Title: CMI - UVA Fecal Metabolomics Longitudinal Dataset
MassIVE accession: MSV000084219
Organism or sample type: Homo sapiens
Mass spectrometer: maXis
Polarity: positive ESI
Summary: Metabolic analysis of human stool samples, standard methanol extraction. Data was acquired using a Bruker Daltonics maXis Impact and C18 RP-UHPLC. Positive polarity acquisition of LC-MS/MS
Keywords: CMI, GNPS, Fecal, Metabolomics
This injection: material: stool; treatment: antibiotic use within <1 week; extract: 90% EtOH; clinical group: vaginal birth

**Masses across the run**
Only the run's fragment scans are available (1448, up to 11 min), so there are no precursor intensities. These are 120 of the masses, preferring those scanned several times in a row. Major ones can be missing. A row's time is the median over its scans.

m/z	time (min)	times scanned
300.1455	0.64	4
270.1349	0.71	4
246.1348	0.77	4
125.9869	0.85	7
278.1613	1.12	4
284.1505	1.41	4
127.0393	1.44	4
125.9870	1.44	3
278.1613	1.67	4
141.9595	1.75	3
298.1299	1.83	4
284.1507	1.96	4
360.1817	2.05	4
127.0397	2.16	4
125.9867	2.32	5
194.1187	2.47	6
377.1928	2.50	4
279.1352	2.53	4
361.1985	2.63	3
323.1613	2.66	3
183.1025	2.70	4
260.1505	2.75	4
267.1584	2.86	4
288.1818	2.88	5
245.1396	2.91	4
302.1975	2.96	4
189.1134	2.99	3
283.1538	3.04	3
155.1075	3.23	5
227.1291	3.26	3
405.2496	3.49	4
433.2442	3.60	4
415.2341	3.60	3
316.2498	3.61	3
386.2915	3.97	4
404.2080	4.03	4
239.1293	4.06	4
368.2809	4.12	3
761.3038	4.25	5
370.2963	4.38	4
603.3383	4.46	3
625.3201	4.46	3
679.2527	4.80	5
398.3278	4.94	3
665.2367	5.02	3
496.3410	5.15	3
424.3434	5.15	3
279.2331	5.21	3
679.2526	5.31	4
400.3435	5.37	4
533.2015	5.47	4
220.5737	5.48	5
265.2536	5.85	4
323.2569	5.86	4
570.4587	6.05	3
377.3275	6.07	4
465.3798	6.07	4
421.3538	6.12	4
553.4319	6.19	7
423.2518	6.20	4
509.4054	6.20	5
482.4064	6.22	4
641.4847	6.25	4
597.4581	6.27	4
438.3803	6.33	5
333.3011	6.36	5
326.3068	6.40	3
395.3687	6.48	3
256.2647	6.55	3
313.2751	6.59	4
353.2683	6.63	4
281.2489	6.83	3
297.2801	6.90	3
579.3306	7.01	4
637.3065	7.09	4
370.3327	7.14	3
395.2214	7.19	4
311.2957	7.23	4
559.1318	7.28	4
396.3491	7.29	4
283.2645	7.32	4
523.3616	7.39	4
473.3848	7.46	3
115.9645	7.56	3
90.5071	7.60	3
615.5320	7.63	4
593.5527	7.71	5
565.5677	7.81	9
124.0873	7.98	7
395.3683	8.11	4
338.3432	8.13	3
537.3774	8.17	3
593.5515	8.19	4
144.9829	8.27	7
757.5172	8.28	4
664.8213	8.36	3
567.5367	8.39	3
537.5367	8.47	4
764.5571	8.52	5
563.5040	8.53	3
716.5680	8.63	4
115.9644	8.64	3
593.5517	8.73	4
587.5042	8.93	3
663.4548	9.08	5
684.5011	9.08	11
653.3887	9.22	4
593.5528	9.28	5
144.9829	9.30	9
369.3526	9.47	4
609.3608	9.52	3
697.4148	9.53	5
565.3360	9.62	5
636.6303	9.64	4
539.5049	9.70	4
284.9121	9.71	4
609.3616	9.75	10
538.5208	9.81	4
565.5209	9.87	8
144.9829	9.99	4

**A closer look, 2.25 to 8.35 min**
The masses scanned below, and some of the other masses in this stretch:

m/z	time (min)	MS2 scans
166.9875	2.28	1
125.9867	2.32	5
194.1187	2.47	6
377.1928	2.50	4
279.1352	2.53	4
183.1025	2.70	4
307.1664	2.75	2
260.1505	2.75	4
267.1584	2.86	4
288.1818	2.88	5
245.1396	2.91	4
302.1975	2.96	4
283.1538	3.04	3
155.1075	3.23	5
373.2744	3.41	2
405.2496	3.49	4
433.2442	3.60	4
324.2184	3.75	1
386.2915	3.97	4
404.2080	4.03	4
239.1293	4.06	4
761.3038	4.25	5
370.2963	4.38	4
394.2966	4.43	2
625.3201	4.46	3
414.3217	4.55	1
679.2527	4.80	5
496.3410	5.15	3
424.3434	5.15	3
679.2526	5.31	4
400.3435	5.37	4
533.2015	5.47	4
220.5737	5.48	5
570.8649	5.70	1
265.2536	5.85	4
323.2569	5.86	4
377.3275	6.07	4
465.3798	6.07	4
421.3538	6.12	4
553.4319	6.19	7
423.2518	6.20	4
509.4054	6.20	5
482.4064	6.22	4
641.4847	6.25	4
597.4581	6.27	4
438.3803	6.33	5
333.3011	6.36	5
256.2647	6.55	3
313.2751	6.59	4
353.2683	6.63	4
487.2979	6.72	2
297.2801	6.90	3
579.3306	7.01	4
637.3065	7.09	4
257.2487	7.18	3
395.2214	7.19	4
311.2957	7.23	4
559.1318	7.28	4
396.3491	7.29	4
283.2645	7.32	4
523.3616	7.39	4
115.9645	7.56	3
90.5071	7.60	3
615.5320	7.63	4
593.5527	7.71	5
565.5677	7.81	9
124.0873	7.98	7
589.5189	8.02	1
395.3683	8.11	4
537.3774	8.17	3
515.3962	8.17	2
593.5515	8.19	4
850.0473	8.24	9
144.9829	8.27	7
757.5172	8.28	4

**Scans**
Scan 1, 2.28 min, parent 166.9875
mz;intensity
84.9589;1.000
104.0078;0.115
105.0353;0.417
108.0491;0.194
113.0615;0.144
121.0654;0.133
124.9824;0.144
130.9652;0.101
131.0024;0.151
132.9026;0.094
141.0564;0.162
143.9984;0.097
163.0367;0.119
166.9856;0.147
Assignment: Likely inorganic or metal-containing ion. This scan alone may not settle the call. Confidence 0.74.

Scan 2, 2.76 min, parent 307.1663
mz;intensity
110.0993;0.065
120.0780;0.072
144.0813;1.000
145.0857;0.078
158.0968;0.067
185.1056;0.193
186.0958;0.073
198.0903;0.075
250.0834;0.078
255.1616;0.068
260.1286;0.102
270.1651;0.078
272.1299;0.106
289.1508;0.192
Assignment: Ion C16H23N2O4+, likely [M+H]+ of C16H22N2O4; structure open. Confidence 0.80.
Peaks:
m/z 144.0813 C10H10N+ (loss of C6H13NO4)
m/z 158.0968 C11H12N+ (loss of C5H11NO4)
m/z 198.0903 C13H12NO+
m/z 260.1286 C15H18NO3+ (loss of CH5NO)
m/z 272.1299 C16H18NO3+ (loss of H2O + NH3)

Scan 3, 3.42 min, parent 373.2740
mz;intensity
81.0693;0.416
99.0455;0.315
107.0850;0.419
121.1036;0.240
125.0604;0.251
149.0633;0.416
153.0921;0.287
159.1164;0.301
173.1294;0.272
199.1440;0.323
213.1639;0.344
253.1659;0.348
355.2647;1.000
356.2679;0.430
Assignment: The ion is C24H37O3+. Much of the strong signal is not assigned to this ion.

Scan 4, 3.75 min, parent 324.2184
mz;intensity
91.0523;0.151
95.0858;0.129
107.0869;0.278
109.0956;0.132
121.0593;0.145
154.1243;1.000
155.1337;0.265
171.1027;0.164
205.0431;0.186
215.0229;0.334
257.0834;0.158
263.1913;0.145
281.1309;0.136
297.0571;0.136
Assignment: Ion C18H30NO4+, likely [M+H]+ of C18H29NO4; structure open. Much of the strong signal is not assigned to this ion.

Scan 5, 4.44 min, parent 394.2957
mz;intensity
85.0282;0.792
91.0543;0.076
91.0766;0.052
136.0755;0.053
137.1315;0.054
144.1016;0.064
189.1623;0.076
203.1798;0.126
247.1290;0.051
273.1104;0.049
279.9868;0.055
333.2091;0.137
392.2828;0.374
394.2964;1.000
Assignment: Best ion formula, uncertain: C23H40NO4+. Confidence 0.83. Class: Fatty Acyls.
Peaks:
m/z 85.0282 C4H5O2+
m/z 91.0543 C7H7+
m/z 91.0766 C4H11O2+
m/z 136.0755 C8H10NO+
m/z 137.1315 C10H17+
m/z 144.1016 C7H14NO2+
m/z 203.1798 C15H23+ (loss of C8H17NO4)
m/z 394.2964 precursor

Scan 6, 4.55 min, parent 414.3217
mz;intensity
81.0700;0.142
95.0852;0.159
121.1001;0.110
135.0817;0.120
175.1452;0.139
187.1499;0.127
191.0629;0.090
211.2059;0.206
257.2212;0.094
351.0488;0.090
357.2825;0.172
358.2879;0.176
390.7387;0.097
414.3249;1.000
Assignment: Best ion formula, uncertain: C23H44NO5+. This scan alone may not settle the call.

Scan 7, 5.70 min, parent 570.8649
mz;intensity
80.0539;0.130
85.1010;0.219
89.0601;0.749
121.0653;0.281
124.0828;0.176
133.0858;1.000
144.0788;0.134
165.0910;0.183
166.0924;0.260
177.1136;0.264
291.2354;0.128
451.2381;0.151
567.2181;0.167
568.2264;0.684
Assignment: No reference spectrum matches. No confident formula. By mass alone: 89.0601 C4H9O2+, 85.1010 C6H13+. Commonly read as 89.0601 (polyethylene glycol unit), though other structures fit.

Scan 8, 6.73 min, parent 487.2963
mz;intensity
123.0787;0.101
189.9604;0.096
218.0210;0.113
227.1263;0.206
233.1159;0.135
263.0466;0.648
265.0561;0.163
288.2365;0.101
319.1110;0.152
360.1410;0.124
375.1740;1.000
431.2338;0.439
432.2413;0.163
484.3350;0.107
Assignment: Ion C29H44O4P+, likely [M+H]+ of C29H43O4P; structure open. This scan alone may not settle the call. Confidence 0.78.
Peaks:
m/z 263.0466 C13H12O4P+
m/z 319.1110 C17H20O4P+ (loss of C12H24)
m/z 375.1740 C21H28O4P+ (loss of C8H16)
m/z 431.2338 C25H36O4P+ (loss of C4H8)
Chance of each structure for C29H43O4P [M+H]+:
CC(C)(C)c1cc2c(c(C(C)(C)C)c1)OP(=O)(O)Oc1c(cc(C(C)(C)C)cc1C(C)(C)C)C2 (38%)
none of these (62%)

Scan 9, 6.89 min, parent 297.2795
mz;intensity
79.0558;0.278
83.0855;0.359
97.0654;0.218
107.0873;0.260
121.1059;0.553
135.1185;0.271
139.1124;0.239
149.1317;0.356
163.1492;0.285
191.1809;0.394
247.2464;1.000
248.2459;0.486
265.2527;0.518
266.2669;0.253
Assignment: The ion is C19H37O2+. Much of the strong signal is not assigned to this ion.

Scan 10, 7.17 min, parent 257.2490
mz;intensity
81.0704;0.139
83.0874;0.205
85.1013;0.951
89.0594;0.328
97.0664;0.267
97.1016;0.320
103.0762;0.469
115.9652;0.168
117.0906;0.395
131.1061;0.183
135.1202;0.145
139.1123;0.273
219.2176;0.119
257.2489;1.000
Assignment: The ion is C16H33O2+. Confidence 0.99. Class: Fatty Acyls.
Peaks:
m/z 81.0704 C6H9+
m/z 85.1013 C6H13+ (loss of C10H20O2)
m/z 97.0664 C6H9O+
m/z 97.1016 C7H13+ (loss of C9H20O2)
m/z 103.0762 C5H11O2+ (loss of C11H22)
m/z 117.0906 C6H13O2+ (loss of C10H20)
m/z 131.1061 C7H15O2+ (loss of C9H18)
m/z 139.1123 C9H15O+
m/z 257.2489 precursor
Chance of each structure for C16H32O2 [M+H]+:
Methyl pentadecanoate, CCCCCCCCCCCCCCC(=O)OC (33%)
Tetradecyl acetate, CCCCCCCCCCCCCCOC(C)=O (5%)
none of these (62%)

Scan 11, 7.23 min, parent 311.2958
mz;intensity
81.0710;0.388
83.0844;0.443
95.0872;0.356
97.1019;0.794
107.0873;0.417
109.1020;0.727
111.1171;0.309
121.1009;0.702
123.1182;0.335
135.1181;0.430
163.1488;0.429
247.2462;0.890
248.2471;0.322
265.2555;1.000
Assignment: Ion C20H39O2+, likely [M+H]+ of C20H38O2; structure open. Confidence 0.94. Class: Fatty Acyls.
Peaks:
m/z 81.0710 C6H9+
m/z 83.0844 C6H11+
m/z 95.0872 C7H11+
m/z 97.1019 C7H13+
m/z 109.1020 C8H13+
m/z 111.1171 C8H15+
m/z 121.1009 C9H13+
m/z 123.1182 C9H15+ (loss of C11H24O2)
m/z 135.1181 C10H15+
m/z 163.1488 C12H19+
m/z 265.2555 C18H33O+ (loss of C2H6O)

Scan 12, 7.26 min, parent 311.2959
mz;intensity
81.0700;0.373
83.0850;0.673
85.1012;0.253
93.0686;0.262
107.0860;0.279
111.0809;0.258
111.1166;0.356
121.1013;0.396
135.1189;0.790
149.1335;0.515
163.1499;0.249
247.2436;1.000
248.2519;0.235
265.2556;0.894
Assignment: Ion C20H39O2+, likely [M+H]+ of C20H38O2; structure open. Confidence 0.96. Class: Fatty Acyls.
Peaks:
m/z 81.0700 C6H9+
m/z 83.0850 C6H11+
m/z 85.1012 C6H13+
m/z 107.0860 C8H11+
m/z 111.0809 C7H11O+
m/z 111.1166 C8H15+
m/z 121.1013 C9H13+
m/z 149.1335 C11H17+
m/z 163.1499 C12H19+
m/z 247.2436 C18H31+
m/z 265.2556 C18H33O+ (loss of C2H6O)

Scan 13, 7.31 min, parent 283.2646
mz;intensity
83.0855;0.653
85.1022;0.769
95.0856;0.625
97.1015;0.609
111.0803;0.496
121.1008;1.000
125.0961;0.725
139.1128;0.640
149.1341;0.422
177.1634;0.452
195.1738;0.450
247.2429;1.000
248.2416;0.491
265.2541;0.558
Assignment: The ion is C18H35O2+. Confidence 1.00.
Peaks:
m/z 83.0855 C6H11+
m/z 85.1022 C6H13+ (loss of C12H22O2)
m/z 95.0856 C7H11+ (loss of C11H24O2)
m/z 97.1015 C7H13+ (loss of C11H22O2)
m/z 111.0803 C7H11O+ (loss of C11H24O)
m/z 121.1008 C9H13+
m/z 125.0961 C8H13O+ (loss of C10H22O)
m/z 139.1128 C9H15O+ (loss of C9H20O)
m/z 149.1341 C11H17+
m/z 195.1738 C13H23O+ (loss of C5H12O)
m/z 247.2429 C18H31+ (loss of 2 H2O)
m/z 265.2541 C18H33O+ (loss of H2O)
Chance of each structure for C18H34O2 [M+H]+:
9-(2-hexylcyclopropyl)nonanoic acid, CCCCCCC1CC1CCCCCCCCC(=O)O (16%)
6-(2-nonylcyclopropyl)hexanoic acid, CCCCCCCCCC1CC1CCCCCC(=O)O (5%)
8-(2-heptylcyclopropyl)octanoic acid, CCCCCCCC1CC1CCCCCCCC(=O)O (4%)
none of these (75%)

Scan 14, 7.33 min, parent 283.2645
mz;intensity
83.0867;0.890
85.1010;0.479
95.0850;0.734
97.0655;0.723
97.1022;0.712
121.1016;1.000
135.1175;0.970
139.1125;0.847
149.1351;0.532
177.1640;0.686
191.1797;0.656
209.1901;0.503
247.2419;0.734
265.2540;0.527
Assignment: The ion is C18H35O2+. Confidence 1.00.
Peaks:
m/z 83.0867 C6H11+
m/z 85.1010 C6H13+ (loss of C12H22O2)
m/z 95.0850 C7H11+ (loss of C11H24O2)
m/z 97.0655 C6H9O+ (loss of C12H26O)
m/z 97.1022 C7H13+ (loss of C11H22O2)
m/z 121.1016 C9H13+
m/z 135.1175 C10H15+
m/z 139.1125 C9H15O+ (loss of C9H20O)
m/z 209.1901 C14H25O+ (loss of C4H10O)
m/z 247.2419 C18H31+ (loss of 2 H2O)
m/z 265.2540 C18H33O+ (loss of H2O)

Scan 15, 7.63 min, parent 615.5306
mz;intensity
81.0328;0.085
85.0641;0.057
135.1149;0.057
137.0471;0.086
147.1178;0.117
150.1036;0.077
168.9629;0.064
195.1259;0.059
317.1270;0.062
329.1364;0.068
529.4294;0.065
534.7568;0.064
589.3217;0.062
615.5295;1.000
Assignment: Best ion formula, uncertain: C38H72NaO4+. This ion alone may not settle the call.

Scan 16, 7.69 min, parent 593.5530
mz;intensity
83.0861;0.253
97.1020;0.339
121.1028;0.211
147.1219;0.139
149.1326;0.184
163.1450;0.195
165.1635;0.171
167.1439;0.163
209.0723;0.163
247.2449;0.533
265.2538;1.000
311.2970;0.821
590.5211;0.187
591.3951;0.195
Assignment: The ion is C38H73O4+. Confidence 0.93. Class: Fatty Acyls.
Peaks:
m/z 83.0861 C6H11+
m/z 97.1020 C7H13+
m/z 121.1028 C9H13+
m/z 149.1326 C11H17+
m/z 165.1635 C12H21+
m/z 167.1439 C11H19O+
m/z 247.2449 C18H31+
m/z 265.2538 C18H33O+
m/z 311.2970 C20H39O2+

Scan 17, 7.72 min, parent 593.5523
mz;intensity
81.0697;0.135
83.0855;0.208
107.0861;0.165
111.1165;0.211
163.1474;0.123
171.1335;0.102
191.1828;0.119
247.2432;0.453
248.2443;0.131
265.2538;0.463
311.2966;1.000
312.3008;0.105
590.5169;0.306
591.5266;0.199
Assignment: The ion is C38H73O4+. Confidence 0.92. Class: Fatty Acyls.
Peaks:
m/z 81.0697 C6H9+
m/z 83.0855 C6H11+
m/z 107.0861 C8H11+
m/z 111.1165 C8H15+
m/z 163.1474 C12H19+
m/z 247.2432 C18H31+
m/z 265.2538 C18H33O+
m/z 311.2966 C20H39O2+

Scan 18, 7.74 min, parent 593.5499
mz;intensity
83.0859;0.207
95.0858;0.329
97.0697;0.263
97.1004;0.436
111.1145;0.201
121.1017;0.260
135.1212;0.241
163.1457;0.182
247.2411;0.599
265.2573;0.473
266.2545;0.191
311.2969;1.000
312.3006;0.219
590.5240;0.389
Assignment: Best ion formula, uncertain: C38H73O4+.

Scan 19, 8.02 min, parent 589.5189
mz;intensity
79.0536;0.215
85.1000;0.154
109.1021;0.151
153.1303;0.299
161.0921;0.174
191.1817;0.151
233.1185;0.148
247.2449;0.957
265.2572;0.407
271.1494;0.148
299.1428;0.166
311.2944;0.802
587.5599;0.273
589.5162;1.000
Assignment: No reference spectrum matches. No confident formula. By mass alone: 109.1021 C8H13+.

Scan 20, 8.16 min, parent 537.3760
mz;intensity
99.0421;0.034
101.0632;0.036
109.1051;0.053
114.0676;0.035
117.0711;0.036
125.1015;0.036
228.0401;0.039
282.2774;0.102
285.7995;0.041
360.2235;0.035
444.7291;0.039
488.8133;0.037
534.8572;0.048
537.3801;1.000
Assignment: The ion is C29H54NaO7+. This ion alone may not settle the call.

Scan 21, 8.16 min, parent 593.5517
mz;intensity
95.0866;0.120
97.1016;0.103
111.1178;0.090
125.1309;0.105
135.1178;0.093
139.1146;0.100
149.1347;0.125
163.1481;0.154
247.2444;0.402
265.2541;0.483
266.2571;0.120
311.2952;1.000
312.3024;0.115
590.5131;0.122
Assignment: The ion is C38H73O4+. Confidence 0.99. Class: Fatty Acyls.
Peaks:
m/z 95.0866 C7H11+
m/z 97.1016 C7H13+
m/z 111.1178 C8H15+
m/z 135.1178 C10H15+
m/z 163.1481 C12H19+
m/z 247.2444 C18H31+
m/z 265.2541 C18H33O+
m/z 311.2952 C20H39O2+

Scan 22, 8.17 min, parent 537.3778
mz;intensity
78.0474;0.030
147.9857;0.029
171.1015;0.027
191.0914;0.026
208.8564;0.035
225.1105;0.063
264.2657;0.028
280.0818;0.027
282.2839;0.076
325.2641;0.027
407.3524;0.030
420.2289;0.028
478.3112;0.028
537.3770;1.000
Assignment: The ion is C29H54NaO7+. This ion alone may not settle the call.

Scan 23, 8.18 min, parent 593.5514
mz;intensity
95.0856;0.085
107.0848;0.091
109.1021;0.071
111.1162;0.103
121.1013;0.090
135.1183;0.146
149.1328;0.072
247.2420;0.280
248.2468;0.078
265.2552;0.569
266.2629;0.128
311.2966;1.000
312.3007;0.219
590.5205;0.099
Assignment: The ion is C38H73O4+. Confidence 0.99. Class: Fatty Acyls.
Peaks:
m/z 95.0856 C7H11+
m/z 107.0848 C8H11+
m/z 109.1021 C8H13+
m/z 111.1162 C8H15+
m/z 121.1013 C9H13+
m/z 135.1183 C10H15+
m/z 149.1328 C11H17+
m/z 247.2420 C18H31+
m/z 265.2552 C18H33O+
m/z 311.2966 C20H39O2+

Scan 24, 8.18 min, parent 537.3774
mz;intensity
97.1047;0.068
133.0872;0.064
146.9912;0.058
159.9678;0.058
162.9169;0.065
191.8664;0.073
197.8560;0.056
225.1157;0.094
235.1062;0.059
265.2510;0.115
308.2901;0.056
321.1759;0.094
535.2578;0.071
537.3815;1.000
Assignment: The ion is C29H54NaO7+. This ion alone may not settle the call.

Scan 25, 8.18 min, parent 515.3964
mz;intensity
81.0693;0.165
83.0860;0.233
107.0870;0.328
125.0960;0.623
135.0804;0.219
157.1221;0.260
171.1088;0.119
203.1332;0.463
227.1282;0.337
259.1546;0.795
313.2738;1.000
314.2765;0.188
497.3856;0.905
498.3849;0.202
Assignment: Best ion formula, uncertain: C29H55O7+.
Peaks:
m/z 81.0693 C6H9+
m/z 83.0860 C6H11+
m/z 107.0870 C8H11+
m/z 125.0960 C8H13O+
m/z 135.0804 C9H11O+
m/z 157.1221 C9H17O2+
m/z 227.1282 C12H19O4+
m/z 259.1546 C13H23O5+
m/z 313.2738 C19H37O3+
m/z 497.3856 C29H53O6+ (loss of H2O)

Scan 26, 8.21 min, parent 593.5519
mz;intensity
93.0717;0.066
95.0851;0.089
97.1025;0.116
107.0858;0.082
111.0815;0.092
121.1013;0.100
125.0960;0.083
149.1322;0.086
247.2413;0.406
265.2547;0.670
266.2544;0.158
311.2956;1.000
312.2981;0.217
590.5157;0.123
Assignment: The ion is C38H73O4+. Confidence 0.99. Class: Fatty Acyls.
Peaks:
m/z 95.0851 C7H11+
m/z 97.1025 C7H13+
m/z 107.0858 C8H11+
m/z 111.0815 C7H11O+
m/z 121.1013 C9H13+
m/z 125.0960 C8H13O+
m/z 149.1322 C11H17+
m/z 247.2413 C18H31+
m/z 265.2547 C18H33O+
m/z 311.2956 C20H39O2+

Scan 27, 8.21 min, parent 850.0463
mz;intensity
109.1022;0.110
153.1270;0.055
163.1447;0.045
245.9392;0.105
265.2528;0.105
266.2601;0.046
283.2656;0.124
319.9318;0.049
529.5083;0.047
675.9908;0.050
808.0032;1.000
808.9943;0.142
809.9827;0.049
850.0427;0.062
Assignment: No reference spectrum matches. No confident formula. Mass differences fit C3H6 to 808.0032. By mass alone: 109.1022 C8H13+.

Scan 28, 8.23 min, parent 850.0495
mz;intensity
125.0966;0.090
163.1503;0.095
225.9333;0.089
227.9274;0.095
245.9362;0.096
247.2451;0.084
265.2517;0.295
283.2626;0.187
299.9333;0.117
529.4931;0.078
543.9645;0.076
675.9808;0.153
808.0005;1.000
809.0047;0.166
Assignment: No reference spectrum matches. No confident formula. Mass differences fit C3H6 to 808.0005.

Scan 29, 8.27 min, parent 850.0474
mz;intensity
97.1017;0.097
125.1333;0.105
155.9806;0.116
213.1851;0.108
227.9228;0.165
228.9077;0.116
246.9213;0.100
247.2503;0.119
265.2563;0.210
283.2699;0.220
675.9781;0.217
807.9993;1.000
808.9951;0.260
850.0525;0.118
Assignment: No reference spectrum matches. No confident formula. Mass differences fit C3H6 to 807.9993. By mass alone: 125.1333 C9H17+, 97.1017 C7H13+.

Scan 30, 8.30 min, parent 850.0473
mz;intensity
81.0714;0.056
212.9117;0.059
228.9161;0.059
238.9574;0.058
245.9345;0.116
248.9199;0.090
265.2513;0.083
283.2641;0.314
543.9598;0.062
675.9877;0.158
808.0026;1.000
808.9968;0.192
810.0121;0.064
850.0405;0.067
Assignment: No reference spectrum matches. No confident formula. Mass differences fit C3H6 to 808.0026. By mass alone: 81.0714 C6H9+.

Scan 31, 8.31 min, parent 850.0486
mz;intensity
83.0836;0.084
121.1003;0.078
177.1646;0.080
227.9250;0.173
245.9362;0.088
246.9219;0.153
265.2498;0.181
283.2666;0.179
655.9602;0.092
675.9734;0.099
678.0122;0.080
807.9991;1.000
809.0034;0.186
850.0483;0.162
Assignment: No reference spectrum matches. No confident formula. Mass differences fit C3H6 to 807.9991.

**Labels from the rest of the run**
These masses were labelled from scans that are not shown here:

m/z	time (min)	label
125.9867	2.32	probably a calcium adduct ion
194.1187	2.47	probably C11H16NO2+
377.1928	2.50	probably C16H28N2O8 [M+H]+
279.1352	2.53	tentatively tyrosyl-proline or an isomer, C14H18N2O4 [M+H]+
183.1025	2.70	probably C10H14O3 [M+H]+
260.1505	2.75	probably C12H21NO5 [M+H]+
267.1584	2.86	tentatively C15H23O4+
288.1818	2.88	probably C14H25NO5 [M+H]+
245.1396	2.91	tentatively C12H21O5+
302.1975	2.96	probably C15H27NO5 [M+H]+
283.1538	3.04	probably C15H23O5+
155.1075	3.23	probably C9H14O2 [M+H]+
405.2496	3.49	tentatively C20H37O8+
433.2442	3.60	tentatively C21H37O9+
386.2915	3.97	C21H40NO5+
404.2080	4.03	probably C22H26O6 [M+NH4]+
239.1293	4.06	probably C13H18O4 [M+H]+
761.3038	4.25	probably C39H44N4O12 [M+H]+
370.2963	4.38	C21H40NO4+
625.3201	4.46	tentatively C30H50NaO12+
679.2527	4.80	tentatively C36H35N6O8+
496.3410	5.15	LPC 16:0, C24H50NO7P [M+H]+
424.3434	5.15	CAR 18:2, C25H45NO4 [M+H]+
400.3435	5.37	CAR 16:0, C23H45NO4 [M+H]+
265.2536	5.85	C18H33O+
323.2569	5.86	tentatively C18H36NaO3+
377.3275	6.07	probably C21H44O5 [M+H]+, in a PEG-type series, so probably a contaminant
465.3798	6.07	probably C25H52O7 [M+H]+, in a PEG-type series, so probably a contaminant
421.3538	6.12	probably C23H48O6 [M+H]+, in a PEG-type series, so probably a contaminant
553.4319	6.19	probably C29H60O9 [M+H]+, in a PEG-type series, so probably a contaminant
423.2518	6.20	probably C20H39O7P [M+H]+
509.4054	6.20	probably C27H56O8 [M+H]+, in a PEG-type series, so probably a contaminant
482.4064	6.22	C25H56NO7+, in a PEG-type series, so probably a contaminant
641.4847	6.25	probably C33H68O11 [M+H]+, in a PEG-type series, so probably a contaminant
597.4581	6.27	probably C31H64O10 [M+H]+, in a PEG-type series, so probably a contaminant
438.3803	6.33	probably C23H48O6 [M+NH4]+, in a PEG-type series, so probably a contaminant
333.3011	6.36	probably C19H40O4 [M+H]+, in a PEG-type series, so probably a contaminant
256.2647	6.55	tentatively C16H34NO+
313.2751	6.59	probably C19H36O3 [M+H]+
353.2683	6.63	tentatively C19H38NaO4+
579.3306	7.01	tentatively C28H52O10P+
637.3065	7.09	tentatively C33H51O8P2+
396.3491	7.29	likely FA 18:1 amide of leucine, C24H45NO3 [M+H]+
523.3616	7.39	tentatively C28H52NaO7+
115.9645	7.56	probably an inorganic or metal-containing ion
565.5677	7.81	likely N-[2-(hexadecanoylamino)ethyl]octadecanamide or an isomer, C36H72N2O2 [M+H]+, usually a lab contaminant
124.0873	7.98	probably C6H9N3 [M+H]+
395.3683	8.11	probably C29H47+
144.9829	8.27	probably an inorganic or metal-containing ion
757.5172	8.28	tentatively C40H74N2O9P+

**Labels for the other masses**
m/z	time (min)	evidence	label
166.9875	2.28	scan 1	probably an inorganic or metal-containing ion
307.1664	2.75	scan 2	probably C16H22N2O4 [M+H]+
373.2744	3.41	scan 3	probably C24H37O3+ (the spectrum may be mixed)
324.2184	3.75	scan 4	probably C18H29NO4 [M+H]+ (the spectrum may be mixed)
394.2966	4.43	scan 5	tentatively C23H40NO4+
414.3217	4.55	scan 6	tentatively C23H44NO5+
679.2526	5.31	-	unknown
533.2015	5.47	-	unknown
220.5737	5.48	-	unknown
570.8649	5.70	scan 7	unknown
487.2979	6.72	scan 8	probably C29H43O4P [M+H]+
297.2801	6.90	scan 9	probably C19H37O2+ (the spectrum may be mixed)
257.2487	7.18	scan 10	C16H33O2+
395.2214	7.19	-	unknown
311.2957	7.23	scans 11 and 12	probably C20H38O2 [M+H]+
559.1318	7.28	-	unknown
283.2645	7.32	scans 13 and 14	C18H35O2+
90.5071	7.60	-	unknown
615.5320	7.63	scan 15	tentatively C38H72NaO4+
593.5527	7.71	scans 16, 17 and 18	C38H73O4+
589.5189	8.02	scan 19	unknown
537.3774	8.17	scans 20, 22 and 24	probably C29H54NaO7+
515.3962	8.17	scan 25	tentatively C29H55O7+
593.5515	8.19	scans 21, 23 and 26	C38H73O4+
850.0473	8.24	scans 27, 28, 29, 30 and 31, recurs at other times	unknown (perhaps background, or a peak's tail)